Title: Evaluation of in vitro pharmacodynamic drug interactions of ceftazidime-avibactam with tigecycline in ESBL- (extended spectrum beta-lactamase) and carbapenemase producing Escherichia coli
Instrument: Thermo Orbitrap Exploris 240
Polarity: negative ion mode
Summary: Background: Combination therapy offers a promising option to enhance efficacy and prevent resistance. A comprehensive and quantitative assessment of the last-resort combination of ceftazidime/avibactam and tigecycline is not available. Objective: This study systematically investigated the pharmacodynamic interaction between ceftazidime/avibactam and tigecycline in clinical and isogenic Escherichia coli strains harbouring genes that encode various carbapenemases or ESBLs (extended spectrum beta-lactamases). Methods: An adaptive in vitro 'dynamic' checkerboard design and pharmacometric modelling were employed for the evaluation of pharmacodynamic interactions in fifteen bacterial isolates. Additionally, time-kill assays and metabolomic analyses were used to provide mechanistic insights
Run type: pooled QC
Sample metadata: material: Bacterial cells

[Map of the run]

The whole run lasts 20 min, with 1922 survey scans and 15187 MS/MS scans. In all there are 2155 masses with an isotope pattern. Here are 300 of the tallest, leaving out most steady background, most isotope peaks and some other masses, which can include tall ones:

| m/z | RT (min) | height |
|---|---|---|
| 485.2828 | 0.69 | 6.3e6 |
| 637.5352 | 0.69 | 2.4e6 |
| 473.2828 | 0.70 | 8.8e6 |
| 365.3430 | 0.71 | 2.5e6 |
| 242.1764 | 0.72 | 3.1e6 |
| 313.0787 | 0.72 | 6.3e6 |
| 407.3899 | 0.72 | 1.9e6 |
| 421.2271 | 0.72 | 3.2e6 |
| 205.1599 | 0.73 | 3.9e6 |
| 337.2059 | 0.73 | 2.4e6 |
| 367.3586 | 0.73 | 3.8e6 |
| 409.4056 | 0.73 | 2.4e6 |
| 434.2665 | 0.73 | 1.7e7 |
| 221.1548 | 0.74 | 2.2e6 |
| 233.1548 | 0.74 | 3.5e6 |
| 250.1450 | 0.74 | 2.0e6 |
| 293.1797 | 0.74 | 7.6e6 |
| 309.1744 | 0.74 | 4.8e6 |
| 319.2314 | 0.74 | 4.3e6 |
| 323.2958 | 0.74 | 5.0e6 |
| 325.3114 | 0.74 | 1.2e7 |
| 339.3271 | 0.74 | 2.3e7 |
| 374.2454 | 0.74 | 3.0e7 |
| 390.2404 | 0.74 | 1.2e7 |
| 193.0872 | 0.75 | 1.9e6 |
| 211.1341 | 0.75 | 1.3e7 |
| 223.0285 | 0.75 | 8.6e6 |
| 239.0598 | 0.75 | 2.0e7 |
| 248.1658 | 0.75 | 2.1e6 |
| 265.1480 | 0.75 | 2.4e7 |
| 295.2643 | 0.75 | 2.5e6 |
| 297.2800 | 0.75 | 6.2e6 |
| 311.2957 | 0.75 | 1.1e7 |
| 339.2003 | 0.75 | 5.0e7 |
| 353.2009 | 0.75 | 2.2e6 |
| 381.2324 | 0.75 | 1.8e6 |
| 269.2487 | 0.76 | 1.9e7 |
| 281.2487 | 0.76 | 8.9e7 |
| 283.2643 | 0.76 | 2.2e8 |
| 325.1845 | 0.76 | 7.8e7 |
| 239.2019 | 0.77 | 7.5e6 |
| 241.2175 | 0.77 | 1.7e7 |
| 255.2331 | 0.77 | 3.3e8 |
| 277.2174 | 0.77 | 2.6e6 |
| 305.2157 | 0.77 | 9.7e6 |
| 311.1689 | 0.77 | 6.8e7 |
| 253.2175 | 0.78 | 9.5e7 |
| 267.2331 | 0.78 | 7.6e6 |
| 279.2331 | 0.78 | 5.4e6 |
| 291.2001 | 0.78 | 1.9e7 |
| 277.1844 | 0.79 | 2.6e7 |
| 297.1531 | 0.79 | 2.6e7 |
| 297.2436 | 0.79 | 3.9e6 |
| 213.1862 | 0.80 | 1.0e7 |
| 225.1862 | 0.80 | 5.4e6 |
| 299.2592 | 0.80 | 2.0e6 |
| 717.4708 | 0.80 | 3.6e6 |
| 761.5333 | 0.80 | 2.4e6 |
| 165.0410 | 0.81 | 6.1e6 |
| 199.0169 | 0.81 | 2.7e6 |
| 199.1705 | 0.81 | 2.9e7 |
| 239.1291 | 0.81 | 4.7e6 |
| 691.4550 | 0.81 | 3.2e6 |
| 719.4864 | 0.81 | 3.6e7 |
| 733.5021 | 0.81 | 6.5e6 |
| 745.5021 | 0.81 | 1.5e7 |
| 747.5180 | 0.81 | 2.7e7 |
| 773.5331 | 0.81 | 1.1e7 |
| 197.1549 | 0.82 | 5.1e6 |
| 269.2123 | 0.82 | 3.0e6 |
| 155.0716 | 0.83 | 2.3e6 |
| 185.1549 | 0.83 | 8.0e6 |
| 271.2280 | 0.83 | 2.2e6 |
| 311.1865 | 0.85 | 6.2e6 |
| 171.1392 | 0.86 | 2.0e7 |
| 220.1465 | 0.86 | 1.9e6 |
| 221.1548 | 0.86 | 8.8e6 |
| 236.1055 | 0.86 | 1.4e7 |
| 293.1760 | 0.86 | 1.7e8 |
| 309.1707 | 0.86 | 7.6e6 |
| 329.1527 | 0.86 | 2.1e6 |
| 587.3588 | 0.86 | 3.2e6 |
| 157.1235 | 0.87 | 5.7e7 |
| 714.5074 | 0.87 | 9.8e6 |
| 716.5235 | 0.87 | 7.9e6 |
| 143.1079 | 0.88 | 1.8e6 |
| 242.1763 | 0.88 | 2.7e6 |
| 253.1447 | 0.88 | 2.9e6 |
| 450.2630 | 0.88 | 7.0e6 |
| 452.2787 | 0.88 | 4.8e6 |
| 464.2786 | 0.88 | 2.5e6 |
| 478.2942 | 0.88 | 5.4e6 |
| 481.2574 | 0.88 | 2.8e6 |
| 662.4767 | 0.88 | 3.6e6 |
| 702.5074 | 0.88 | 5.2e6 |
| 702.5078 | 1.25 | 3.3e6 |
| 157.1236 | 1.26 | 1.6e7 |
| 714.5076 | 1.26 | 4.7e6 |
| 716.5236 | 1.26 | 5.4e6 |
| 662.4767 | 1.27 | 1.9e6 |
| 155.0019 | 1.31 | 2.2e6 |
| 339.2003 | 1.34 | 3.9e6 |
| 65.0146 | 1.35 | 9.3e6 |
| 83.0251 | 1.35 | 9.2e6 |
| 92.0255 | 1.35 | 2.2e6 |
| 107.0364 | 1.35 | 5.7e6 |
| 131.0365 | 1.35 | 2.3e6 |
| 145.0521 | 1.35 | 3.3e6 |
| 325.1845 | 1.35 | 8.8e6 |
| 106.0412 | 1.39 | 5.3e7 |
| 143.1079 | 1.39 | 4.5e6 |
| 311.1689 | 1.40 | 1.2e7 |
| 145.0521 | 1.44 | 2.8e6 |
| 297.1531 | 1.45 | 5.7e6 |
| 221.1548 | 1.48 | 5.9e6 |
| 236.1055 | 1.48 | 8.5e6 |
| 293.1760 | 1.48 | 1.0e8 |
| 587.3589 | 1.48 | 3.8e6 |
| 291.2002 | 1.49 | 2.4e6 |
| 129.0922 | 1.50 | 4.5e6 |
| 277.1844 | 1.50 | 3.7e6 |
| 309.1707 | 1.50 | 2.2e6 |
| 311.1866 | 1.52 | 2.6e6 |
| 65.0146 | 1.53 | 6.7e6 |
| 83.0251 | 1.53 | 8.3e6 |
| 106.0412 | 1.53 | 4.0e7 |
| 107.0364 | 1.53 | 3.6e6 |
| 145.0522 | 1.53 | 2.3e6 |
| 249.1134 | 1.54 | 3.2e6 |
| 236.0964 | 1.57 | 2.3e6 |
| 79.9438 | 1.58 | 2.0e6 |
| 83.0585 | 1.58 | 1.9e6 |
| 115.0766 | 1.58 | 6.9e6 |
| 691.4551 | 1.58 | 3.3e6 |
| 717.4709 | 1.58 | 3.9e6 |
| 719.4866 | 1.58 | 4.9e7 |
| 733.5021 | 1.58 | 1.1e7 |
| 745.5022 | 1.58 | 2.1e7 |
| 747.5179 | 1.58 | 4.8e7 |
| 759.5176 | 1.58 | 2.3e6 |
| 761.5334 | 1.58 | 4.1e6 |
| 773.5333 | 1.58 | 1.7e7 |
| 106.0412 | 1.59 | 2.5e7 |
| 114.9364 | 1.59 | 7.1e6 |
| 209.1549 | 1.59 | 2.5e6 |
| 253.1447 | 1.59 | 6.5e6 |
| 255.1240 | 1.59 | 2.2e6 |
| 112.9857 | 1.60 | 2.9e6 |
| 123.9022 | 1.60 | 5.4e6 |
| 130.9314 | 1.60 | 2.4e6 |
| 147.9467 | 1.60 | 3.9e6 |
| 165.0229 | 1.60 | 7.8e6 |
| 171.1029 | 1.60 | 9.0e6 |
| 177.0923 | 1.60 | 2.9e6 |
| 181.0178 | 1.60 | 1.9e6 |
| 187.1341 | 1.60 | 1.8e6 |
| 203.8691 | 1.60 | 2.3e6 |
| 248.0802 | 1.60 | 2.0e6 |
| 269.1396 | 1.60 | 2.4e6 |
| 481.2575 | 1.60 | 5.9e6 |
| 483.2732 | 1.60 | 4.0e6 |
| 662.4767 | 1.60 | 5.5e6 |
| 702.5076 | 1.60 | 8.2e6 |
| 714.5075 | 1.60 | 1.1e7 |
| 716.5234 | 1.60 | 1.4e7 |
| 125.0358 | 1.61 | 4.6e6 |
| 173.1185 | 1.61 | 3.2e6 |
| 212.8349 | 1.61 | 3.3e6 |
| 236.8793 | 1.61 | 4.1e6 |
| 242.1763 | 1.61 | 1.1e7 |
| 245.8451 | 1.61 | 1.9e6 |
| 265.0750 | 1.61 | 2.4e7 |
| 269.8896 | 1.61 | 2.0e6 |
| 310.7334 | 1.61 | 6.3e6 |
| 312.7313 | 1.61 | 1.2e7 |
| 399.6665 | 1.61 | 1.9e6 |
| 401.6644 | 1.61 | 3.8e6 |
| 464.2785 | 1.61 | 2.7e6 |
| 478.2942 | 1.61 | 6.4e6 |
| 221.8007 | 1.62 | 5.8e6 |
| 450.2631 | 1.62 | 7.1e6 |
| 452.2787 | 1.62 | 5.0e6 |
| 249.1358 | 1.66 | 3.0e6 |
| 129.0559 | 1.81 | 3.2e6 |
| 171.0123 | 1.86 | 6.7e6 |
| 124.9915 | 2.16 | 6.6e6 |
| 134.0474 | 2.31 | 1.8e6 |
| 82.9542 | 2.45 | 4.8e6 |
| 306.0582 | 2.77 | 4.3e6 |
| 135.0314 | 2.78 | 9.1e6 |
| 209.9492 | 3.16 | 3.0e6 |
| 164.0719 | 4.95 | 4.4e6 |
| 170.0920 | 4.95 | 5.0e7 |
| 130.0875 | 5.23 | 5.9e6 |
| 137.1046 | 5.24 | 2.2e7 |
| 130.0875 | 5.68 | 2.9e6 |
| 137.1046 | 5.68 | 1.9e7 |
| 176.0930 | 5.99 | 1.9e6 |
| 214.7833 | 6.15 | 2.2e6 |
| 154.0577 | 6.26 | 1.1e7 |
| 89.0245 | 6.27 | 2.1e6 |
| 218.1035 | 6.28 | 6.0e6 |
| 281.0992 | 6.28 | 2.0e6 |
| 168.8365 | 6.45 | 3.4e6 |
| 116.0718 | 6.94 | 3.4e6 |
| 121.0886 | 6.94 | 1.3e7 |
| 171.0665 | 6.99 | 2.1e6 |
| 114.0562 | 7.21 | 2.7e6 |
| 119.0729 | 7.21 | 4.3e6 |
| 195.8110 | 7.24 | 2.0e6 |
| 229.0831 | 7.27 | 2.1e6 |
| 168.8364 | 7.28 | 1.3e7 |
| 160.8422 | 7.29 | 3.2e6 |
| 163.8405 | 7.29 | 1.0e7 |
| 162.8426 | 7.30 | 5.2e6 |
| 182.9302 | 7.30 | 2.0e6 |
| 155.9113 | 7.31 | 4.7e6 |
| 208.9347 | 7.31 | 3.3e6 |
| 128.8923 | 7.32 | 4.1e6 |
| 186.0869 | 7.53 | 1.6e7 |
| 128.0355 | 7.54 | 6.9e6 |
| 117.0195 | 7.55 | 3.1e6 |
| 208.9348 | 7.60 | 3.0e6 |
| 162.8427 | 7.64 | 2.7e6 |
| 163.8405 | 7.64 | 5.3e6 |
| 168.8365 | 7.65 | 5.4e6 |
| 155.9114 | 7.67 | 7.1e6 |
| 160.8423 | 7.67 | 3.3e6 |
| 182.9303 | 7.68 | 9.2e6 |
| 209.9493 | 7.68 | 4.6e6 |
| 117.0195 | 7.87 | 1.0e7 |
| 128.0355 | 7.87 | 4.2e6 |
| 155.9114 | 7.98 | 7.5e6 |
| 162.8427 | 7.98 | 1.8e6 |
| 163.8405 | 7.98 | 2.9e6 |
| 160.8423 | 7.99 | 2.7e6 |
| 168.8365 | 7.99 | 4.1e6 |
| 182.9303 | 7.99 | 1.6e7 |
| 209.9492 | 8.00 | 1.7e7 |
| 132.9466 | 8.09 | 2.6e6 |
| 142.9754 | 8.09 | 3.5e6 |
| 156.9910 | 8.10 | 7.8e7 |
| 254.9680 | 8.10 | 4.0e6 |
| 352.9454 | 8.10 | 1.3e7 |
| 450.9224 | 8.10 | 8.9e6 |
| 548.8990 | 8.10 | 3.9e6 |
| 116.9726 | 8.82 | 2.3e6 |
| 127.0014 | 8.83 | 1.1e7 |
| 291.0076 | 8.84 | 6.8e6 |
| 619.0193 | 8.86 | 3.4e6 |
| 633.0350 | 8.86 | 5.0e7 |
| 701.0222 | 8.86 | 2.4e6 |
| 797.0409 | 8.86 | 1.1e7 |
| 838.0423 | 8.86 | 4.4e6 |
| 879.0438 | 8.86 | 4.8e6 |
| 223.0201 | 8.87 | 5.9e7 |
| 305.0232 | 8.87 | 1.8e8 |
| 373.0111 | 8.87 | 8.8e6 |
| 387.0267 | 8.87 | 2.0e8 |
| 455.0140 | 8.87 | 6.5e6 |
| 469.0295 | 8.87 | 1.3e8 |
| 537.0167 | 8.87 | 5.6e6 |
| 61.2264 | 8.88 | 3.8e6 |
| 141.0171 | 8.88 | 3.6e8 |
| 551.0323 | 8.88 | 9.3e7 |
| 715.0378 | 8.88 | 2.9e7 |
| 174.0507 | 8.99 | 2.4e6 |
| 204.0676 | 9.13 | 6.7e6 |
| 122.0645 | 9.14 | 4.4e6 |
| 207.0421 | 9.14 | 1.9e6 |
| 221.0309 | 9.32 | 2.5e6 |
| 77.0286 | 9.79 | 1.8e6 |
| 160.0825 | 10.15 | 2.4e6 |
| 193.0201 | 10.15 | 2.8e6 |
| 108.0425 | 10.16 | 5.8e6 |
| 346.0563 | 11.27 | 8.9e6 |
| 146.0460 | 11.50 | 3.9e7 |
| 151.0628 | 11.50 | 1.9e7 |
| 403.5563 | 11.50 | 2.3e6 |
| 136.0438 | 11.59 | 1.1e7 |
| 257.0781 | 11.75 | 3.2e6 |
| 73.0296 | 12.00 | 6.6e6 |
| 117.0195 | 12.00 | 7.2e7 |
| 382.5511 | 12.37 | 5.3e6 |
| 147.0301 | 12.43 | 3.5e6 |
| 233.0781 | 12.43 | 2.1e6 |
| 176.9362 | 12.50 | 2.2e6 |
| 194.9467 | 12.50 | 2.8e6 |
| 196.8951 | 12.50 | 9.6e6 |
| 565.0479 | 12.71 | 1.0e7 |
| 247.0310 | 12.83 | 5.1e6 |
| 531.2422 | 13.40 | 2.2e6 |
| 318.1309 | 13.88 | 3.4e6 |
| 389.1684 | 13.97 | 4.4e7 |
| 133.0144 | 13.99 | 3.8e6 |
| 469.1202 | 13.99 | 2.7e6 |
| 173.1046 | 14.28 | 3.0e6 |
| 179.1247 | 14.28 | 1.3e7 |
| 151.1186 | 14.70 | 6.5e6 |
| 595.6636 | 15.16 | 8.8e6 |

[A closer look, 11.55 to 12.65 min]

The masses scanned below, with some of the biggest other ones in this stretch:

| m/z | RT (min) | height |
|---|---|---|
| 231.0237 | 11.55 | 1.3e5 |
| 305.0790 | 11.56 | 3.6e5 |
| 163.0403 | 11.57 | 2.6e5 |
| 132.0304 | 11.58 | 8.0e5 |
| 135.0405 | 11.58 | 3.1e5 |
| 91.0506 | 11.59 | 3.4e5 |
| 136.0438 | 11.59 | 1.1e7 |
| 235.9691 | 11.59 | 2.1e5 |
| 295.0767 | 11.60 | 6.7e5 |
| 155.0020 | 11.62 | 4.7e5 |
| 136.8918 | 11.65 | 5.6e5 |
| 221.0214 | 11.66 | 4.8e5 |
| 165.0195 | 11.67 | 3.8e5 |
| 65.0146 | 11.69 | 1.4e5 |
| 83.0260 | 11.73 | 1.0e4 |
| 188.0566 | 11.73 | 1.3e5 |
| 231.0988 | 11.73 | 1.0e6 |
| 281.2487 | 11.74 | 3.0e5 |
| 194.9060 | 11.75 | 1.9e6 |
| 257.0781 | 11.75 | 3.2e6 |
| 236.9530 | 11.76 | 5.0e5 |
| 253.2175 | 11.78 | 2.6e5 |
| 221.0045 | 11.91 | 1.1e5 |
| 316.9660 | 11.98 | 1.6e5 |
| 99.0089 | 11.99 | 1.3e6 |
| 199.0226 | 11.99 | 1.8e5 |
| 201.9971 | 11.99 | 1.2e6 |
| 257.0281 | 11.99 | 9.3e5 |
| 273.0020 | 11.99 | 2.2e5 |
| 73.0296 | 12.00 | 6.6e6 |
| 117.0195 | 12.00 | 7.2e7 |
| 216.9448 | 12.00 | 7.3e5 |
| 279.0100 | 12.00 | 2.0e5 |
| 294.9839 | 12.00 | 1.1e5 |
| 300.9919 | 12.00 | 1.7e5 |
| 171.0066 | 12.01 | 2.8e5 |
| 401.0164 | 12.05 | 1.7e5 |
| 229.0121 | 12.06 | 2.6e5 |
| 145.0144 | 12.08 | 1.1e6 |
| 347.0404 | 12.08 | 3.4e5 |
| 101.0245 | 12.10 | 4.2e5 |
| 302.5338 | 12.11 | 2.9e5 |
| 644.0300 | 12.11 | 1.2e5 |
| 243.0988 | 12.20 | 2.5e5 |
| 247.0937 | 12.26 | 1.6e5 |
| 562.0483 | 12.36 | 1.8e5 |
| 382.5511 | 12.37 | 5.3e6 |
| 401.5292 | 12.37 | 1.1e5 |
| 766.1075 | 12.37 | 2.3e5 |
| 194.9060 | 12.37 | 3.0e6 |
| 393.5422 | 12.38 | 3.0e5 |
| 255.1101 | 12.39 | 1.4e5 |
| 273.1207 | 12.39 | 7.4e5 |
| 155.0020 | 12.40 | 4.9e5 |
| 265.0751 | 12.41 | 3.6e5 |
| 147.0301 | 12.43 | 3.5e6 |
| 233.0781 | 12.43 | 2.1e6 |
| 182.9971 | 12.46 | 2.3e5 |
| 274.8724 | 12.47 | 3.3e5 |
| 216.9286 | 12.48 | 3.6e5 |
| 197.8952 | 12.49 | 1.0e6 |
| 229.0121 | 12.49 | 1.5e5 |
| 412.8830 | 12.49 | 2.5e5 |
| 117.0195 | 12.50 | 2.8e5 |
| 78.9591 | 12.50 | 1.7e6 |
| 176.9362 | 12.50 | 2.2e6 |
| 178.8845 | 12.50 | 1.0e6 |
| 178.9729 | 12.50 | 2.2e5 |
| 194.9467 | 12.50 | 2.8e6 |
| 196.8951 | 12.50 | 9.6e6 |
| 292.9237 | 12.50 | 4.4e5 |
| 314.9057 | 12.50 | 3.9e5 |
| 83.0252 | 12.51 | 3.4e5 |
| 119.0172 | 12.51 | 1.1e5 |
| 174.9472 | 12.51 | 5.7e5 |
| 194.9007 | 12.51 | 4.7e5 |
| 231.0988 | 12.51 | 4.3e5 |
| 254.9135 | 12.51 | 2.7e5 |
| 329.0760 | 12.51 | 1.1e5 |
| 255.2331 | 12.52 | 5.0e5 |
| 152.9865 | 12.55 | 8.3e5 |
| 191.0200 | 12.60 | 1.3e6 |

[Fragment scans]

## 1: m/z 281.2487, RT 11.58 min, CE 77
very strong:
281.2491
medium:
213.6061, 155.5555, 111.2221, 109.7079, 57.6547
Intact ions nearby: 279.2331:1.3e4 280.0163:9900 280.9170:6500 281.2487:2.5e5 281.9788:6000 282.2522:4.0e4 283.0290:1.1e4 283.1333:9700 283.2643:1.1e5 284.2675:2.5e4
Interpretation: The ion is C18H33O2-. This scan alone may not settle the call.

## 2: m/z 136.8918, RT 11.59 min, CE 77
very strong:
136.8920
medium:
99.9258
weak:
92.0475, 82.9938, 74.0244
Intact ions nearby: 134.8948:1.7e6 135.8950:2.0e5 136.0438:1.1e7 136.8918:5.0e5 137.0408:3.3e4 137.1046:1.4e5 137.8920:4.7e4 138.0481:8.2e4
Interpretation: Likely inorganic or metal-containing ion. This scan alone may not settle the call. Estimated probability 0.78.

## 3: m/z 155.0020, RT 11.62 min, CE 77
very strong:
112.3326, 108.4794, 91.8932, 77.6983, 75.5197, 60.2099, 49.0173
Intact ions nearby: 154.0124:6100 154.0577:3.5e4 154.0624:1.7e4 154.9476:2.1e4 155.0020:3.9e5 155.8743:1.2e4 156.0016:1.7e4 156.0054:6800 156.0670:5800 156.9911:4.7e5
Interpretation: Ion formula probably C3H7O5S-. This scan alone may not settle the call. Some main peaks are unassigned, so the spectrum may be mixed.

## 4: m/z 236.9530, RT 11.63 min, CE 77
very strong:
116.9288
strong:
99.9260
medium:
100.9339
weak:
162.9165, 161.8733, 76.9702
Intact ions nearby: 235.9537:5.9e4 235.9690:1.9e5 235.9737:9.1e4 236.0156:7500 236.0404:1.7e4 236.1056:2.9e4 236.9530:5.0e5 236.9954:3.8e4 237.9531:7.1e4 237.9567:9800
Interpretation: Likely inorganic or metal-containing ion. This scan alone may not settle the call. Estimated probability 0.78.

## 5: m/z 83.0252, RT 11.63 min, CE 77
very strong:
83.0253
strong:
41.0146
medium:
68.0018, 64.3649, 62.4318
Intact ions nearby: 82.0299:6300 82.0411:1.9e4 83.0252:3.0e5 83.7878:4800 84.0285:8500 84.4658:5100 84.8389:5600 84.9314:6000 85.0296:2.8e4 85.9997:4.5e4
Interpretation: Ion C3H3N2O-, likely [M-H]- of C3H4N2O; structure open. Estimated probability 0.99.
Candidates for C3H4N2O [M-H]-, with the chance of each:
N-cyanoacetamide, CC(=O)NC#N: 0.39
other: 0.61
Peak assignments:
83.0253 C3H3N2O- (precursor)
68.0018 C2N2O-•

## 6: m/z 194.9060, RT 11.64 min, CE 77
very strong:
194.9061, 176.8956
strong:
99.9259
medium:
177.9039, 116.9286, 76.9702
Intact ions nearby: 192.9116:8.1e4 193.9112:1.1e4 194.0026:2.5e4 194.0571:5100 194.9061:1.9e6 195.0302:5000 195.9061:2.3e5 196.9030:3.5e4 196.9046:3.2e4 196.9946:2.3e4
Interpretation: Likely inorganic or metal-containing ion. Estimated probability 0.80.

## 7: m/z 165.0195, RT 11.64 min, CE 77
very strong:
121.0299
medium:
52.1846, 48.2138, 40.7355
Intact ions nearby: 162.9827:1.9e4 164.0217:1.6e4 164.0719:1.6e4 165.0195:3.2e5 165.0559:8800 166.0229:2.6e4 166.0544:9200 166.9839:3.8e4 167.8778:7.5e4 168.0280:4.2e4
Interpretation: Ion C8H5O4-, likely [M-H]- of C8H6O4; structure open. This scan alone may not settle the call. Estimated probability 0.86.
Peak assignments:
121.0299 C7H5O2- (CO2 lost)

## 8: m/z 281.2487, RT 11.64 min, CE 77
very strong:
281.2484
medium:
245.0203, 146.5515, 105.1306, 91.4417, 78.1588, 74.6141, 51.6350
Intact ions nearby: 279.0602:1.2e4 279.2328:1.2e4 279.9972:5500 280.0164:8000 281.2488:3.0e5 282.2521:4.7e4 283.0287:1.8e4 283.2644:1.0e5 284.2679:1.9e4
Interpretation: The ion is C18H33O2-. This scan alone may not settle the call.

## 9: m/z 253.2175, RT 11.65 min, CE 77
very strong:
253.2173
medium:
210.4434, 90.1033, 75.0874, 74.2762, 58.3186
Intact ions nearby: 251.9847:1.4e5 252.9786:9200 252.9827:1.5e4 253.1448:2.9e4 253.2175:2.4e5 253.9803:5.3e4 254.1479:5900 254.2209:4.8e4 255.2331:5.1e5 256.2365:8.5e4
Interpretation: The ion is C16H29O2-. This scan alone may not settle the call.

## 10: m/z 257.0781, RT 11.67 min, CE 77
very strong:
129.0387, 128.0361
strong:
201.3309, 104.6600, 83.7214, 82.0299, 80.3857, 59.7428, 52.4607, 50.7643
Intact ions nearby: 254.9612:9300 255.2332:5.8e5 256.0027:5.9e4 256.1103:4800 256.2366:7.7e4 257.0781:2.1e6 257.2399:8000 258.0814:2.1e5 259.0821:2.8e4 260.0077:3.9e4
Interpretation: Ion formula probably C10H13N2O6-. Some main peaks are unassigned, so the spectrum may be mixed.

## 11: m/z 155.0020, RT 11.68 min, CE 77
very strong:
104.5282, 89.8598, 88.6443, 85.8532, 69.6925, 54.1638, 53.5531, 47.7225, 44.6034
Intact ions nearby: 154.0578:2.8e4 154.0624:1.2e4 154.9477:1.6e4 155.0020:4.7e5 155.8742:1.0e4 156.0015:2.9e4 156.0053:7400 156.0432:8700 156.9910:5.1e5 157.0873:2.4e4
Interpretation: Ion formula probably C3H7O5S-. This scan alone may not settle the call. Some main peaks are unassigned, so the spectrum may be mixed.

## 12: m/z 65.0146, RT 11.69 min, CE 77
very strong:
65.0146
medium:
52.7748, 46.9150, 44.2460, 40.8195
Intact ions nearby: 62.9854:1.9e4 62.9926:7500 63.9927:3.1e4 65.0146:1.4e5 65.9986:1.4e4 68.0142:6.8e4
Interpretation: The ion is C3HN2-. Another ion of the same compound would help confirm this.

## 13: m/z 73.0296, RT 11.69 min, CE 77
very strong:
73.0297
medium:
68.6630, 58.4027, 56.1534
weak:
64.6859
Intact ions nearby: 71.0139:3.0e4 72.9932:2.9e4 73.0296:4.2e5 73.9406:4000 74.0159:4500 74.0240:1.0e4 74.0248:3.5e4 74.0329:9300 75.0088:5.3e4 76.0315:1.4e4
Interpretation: The ion is C3H5O2-. This scan alone may not settle the call.

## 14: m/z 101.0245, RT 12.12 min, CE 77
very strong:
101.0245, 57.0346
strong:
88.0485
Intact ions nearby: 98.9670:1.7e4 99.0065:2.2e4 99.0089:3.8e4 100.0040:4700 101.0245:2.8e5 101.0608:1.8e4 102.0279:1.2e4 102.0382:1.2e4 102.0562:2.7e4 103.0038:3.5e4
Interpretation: Ion C4H5O3-, likely [M-H]- of C4H6O3; structure open. Estimated probability 0.90.
Candidates for C4H6O3 [M-H]-, with the chance of each:
Acetoacetic acid, CC(=O)CC(=O)O: 0.08
2-Oxobutyric acid, CCC(=O)C(=O)O: 0.08
Succinic acid semialdehyde, O=CCCC(=O)O: 0.07
3-hydroxy-2-methylprop-2-enoic acid, CC(=CO)C(=O)O: 0.04
other: 0.73
Peak assignments:
101.0245 C4H5O3- (precursor)
57.0346 C3H5O- (CO2 lost)

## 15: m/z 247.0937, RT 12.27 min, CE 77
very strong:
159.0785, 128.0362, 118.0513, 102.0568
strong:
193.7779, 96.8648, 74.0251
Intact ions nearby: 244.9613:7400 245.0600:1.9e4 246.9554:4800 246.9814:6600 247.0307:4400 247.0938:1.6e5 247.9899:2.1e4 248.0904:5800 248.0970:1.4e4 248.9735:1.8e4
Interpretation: The ion is C9H15N2O6-. Estimated probability 1.00. Likely class: Carboxylic acids and derivatives.
Peak assignments:
159.0785 C6H11N2O3- (C3H4O3 lost)
128.0362 C5H6NO3- (C4H9NO3 lost)
118.0513 C4H8NO3- (C5H7NO3 lost)
102.0568 C4H8NO2- (C5H7NO4 lost)
74.0251 C2H4NO2- (C7H11NO4 lost)

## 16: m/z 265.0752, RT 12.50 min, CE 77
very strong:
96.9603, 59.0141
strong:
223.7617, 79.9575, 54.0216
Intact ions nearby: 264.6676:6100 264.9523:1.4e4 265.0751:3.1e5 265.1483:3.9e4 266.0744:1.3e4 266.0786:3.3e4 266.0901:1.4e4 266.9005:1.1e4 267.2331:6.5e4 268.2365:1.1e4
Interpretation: Ion formula probably C10H17O6S-. Estimated probability 0.88.
Candidates, with the chance of each:
diethyl 2-sulfanylbutanedioate, CCOC(=O)CC(S)C(=O)OCC as [M+CH3COO]-: 0.04
CCC=CCC(CCOC(C)=O)OS(=O)(=O)O as [M-H]- (in silico): 0.03
hex-1-enyl 3-sulfooxybutanoate, CCCCC=COC(=O)CC(C)OS(=O)(=O)O as [M-H]-: 0.03
other: 0.90
Peak assignments:
96.9603 HO4S- (C10H16O2 lost)
59.0141 C2H3O2-

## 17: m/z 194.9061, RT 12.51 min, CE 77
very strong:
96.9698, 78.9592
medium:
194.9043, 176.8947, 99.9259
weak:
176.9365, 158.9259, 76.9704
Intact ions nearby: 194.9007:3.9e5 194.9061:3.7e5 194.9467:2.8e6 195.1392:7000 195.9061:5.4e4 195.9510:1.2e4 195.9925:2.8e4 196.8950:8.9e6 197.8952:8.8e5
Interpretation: Likely inorganic or metal-containing ion. Estimated probability 0.80. The spectrum may be mixed.

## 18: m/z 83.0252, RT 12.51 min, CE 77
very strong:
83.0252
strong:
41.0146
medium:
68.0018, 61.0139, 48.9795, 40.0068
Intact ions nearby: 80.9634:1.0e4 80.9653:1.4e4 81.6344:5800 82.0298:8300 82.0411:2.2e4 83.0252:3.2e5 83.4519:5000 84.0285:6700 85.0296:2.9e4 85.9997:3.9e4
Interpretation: Ion C3H3N2O-, likely [M-H]- of C3H4N2O; structure open. Estimated probability 0.78.
Candidates for C3H4N2O [M-H]-, with the chance of each:
1,3-Dihydroimidazol-2-one, O=c1[nH]cc[nH]1: 0.28
Cyanoacetamide, N#CCC(N)=O: 0.05
other: 0.67
Peak assignments:
83.0252 C3H3N2O- (precursor)
68.0018 C2N2O-•

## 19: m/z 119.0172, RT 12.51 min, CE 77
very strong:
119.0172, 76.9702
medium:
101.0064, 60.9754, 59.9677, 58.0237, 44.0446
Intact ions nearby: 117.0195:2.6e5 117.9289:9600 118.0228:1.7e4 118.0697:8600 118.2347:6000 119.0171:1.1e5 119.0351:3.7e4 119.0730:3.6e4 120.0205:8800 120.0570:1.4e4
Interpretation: Ion formula probably C4H7O2S-. Estimated probability 0.51. Likely class: Sulfonyls.
Peak assignments:
119.0172 C4H7O2S- (precursor)
101.0064 C4H5OS- (H2O lost)
76.9702 CHO2S- (C3H6 lost)
60.9754 CHOS- (C3H6O lost)

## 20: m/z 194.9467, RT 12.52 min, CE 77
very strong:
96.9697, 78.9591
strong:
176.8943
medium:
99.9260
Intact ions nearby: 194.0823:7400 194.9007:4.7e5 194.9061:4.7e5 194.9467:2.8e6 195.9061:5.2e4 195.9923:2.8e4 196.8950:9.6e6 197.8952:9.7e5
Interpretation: Likely inorganic or metal-containing ion. Estimated probability 0.80.

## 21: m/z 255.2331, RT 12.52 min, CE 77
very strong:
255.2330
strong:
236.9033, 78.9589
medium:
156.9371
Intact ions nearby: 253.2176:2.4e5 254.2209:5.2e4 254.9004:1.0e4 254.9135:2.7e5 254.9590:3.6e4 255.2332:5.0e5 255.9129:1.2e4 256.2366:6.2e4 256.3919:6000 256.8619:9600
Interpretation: Ion formula probably C16H31O2-.

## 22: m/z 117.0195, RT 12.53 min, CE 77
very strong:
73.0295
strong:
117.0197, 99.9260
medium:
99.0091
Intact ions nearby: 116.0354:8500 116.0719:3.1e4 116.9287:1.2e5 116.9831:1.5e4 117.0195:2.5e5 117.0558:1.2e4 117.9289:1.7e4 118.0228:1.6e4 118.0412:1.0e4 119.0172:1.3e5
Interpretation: Tentatively Succinic acid, O=C(O)CCC(=O)O (C4H6O4, [M-H]-). Estimated probability 0.60.
Candidates for C4H6O4 [M-H]-, with the chance of each:
Succinic acid, O=C(O)CCC(=O)O: 0.60
other: 0.40
Peak assignments:
117.0197 C4H5O4- (precursor)
99.0091 C4H3O3- (H2O lost)
73.0295 C3H5O2- (CO2 lost)

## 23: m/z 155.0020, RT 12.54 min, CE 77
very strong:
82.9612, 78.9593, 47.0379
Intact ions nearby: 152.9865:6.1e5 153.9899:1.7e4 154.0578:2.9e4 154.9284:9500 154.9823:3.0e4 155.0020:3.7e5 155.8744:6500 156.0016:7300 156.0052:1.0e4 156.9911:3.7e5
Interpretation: Ion formula probably C3H7O5S-. This scan alone may not settle the call. Some main peaks are unassigned, so the spectrum may be mixed.

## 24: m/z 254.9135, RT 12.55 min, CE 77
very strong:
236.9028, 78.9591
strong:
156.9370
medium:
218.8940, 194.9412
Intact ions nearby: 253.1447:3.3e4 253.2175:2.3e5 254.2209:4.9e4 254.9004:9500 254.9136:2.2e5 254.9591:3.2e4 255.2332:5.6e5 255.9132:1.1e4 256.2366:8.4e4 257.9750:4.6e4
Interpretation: Likely inorganic or metal-containing ion. Estimated probability 0.80. The spectrum may be mixed.

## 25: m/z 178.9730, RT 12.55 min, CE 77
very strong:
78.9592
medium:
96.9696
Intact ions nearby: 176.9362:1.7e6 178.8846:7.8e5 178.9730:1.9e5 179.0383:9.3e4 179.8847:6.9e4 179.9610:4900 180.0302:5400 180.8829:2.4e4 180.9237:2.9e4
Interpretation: Ion formula probably C2H5NaO6P-. Another ion of the same compound would help confirm this. Estimated probability 0.70. The spectrum may be mixed.
Peak assignments:
96.9696 H2O4P- (C2H3NaO2 lost)
78.9592 O3P- (C2H5NaO3 lost)

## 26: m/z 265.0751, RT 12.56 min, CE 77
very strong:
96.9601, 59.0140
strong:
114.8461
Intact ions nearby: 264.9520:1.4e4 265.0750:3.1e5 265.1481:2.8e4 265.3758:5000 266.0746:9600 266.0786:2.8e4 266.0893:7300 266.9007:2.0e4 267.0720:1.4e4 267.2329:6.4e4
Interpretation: Ion formula probably C10H17O6S-. Estimated probability 0.83.
Peak assignments:
96.9601 HO4S- (C10H16O2 lost)
59.0140 C2H3O2-

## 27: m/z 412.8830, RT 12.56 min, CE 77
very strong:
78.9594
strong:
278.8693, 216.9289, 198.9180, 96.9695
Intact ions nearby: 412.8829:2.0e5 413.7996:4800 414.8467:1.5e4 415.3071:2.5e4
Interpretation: Likely inorganic or metal-containing ion. Estimated probability 0.80.

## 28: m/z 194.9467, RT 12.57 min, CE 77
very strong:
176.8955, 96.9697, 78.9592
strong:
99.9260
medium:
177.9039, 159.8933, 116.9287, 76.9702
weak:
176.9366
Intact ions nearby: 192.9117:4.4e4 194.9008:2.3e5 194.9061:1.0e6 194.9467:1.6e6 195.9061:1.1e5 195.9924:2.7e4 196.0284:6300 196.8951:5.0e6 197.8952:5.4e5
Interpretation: Likely inorganic or metal-containing ion. Estimated probability 0.80.

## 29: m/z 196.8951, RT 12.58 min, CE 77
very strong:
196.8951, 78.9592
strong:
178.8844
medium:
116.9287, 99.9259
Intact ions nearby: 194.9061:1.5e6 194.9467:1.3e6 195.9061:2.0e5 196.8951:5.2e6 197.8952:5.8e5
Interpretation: Likely inorganic or metal-containing ion. Estimated probability 0.80.

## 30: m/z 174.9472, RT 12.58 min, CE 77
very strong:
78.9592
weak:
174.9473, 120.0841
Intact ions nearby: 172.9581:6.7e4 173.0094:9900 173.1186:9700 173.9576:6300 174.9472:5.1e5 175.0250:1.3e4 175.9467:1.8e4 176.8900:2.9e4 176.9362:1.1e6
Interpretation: Ion formula probably CH4O6PS-. This scan alone may not settle the call. Estimated probability 0.70.
Peak assignments:
174.9473 CH4O6PS- (precursor)
78.9592 O3P- (CH4O3S lost)

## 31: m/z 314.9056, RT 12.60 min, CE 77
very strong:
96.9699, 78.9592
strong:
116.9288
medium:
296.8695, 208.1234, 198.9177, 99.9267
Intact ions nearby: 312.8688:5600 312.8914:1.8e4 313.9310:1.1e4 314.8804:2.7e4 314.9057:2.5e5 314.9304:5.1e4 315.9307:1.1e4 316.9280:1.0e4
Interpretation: Likely inorganic or metal-containing ion. Estimated probability 0.80.

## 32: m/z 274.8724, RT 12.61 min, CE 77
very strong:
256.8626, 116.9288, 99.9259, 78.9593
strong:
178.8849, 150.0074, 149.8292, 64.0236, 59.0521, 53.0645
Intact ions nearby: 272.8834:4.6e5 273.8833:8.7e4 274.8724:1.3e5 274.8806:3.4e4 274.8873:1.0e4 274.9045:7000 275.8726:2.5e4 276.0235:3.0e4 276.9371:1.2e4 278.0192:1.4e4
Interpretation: Likely inorganic or metal-containing ion. Estimated probability 0.80.

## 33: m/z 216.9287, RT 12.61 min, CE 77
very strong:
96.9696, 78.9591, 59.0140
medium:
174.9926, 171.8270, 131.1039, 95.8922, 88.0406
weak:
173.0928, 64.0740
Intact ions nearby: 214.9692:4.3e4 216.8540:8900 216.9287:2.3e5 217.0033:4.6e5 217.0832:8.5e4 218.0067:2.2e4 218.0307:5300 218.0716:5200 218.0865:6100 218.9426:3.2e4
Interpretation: Unassigned. The spectrum may be mixed.

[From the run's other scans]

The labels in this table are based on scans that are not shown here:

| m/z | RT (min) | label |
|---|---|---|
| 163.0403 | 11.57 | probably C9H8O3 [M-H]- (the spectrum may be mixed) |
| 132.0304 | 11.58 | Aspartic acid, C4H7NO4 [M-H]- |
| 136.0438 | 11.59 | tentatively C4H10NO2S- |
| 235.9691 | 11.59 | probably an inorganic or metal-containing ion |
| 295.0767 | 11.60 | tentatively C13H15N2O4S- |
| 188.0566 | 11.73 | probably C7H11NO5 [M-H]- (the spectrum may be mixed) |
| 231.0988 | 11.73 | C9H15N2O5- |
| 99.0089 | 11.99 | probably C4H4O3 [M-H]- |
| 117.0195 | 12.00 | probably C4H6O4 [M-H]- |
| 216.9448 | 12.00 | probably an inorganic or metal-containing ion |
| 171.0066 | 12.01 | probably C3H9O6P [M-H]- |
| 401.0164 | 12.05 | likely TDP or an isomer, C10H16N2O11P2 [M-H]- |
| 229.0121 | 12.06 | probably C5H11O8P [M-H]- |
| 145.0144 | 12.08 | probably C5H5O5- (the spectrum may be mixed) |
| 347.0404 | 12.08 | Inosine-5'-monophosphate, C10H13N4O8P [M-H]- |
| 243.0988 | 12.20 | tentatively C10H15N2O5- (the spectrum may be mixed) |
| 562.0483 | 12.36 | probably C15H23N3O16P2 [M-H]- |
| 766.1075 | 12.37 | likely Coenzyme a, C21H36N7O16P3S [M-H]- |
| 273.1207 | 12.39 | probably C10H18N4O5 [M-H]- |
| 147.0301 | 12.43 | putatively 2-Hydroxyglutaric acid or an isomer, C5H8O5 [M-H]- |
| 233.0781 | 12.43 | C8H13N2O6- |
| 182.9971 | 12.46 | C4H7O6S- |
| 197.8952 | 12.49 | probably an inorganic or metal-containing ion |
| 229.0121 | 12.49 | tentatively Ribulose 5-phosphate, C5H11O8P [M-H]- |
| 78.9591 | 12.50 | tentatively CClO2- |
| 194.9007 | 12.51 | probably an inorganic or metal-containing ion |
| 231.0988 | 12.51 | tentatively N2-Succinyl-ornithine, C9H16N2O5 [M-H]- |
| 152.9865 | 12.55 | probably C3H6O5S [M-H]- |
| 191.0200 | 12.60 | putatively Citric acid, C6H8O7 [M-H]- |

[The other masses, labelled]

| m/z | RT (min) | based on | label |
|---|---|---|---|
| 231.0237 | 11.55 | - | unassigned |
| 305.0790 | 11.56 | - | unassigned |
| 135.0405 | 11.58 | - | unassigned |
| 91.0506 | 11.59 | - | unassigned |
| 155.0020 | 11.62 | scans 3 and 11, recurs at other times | tentatively C3H7O5S- (the spectrum may be mixed) (perhaps background, or a peak's tail) |
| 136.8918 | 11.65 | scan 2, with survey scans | probably an isotope peak of 134.8948 |
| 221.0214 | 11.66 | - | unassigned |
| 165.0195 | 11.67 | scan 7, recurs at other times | probably C8H6O4 [M-H]- (perhaps background, or a peak's tail) |
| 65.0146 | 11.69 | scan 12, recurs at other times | probably C3HN2- (perhaps background, or a peak's tail) |
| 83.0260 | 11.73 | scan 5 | probably C3H4N2O [M-H]- |
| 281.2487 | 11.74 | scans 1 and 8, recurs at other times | probably C18H33O2- (perhaps background, or a peak's tail) |
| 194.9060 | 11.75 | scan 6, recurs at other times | probably an inorganic or metal-containing ion (perhaps background, or a peak's tail) |
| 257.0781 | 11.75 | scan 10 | tentatively C10H13N2O6- (the spectrum may be mixed) |
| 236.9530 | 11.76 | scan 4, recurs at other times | probably an inorganic or metal-containing ion (perhaps background, or a peak's tail) |
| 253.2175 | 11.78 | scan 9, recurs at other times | probably C16H29O2- (perhaps background, or a peak's tail) |
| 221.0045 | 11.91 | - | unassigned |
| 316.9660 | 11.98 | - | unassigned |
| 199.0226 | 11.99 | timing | probably [M-H+CH3COONa]- of the molecule that gives 117.0195 (C4H6O4) |
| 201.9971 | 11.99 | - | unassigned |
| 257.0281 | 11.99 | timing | probably [2M+Na-2H]- of the molecule that gives 117.0195 (C4H6O4) |
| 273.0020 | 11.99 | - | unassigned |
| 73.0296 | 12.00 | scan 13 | probably C3H5O2- |
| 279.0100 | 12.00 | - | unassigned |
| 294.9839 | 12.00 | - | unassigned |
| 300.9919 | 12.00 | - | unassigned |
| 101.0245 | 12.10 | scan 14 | probably C4H6O3 [M-H]- |
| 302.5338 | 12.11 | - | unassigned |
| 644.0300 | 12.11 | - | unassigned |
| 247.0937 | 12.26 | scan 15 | C9H15N2O6- |
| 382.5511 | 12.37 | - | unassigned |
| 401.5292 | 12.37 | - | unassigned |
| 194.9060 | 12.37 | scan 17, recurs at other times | probably an inorganic or metal-containing ion (perhaps background, or a peak's tail) |
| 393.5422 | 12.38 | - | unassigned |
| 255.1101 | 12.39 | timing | probably [M-H-H2O]- of the molecule that gives 273.1207 (C10H18N4O5) |
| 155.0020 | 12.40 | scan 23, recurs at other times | tentatively C3H7O5S- (the spectrum may be mixed) (perhaps background, or a peak's tail) |
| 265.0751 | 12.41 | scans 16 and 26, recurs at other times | tentatively C10H17O6S- (perhaps background, or a peak's tail) |
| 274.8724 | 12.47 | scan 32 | probably an inorganic or metal-containing ion |
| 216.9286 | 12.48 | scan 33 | unassigned |
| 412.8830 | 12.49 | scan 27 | probably an inorganic or metal-containing ion |
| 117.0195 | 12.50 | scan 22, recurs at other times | tentatively Succinic acid, C4H6O4 [M-H]- (perhaps background, or a peak's tail) |
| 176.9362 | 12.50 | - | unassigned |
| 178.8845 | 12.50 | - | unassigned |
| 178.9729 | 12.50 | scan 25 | tentatively C2H5NaO6P- (the spectrum may be mixed) |
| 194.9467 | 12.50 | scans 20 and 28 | probably an inorganic or metal-containing ion |
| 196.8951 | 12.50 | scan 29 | probably an inorganic or metal-containing ion |
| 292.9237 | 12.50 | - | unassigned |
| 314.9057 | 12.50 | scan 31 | probably an inorganic or metal-containing ion |
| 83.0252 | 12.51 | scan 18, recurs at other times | probably C3H4N2O [M-H]- (perhaps background, or a peak's tail) |
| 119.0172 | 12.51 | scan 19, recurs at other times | tentatively C4H7O2S- (perhaps background, or a peak's tail) |
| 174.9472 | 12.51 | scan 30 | tentatively CH4O6PS- |
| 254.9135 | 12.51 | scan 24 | probably an inorganic or metal-containing ion |
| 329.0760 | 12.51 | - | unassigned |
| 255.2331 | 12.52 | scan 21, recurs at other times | tentatively C16H31O2- (perhaps background, or a peak's tail) |

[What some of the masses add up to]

- At 12.00 min, 3 masses probably come from one molecule, C4H6O4: 117.0195 [M-H]-, 199.0226 [M-H+CH3COONa]- and 257.0281 [2M+Na-2H]-.
- At 12.39 min, 2 masses probably come from one molecule, C10H18N4O5: 273.1207 [M-H]- and 255.1101 [M-H-H2O]-.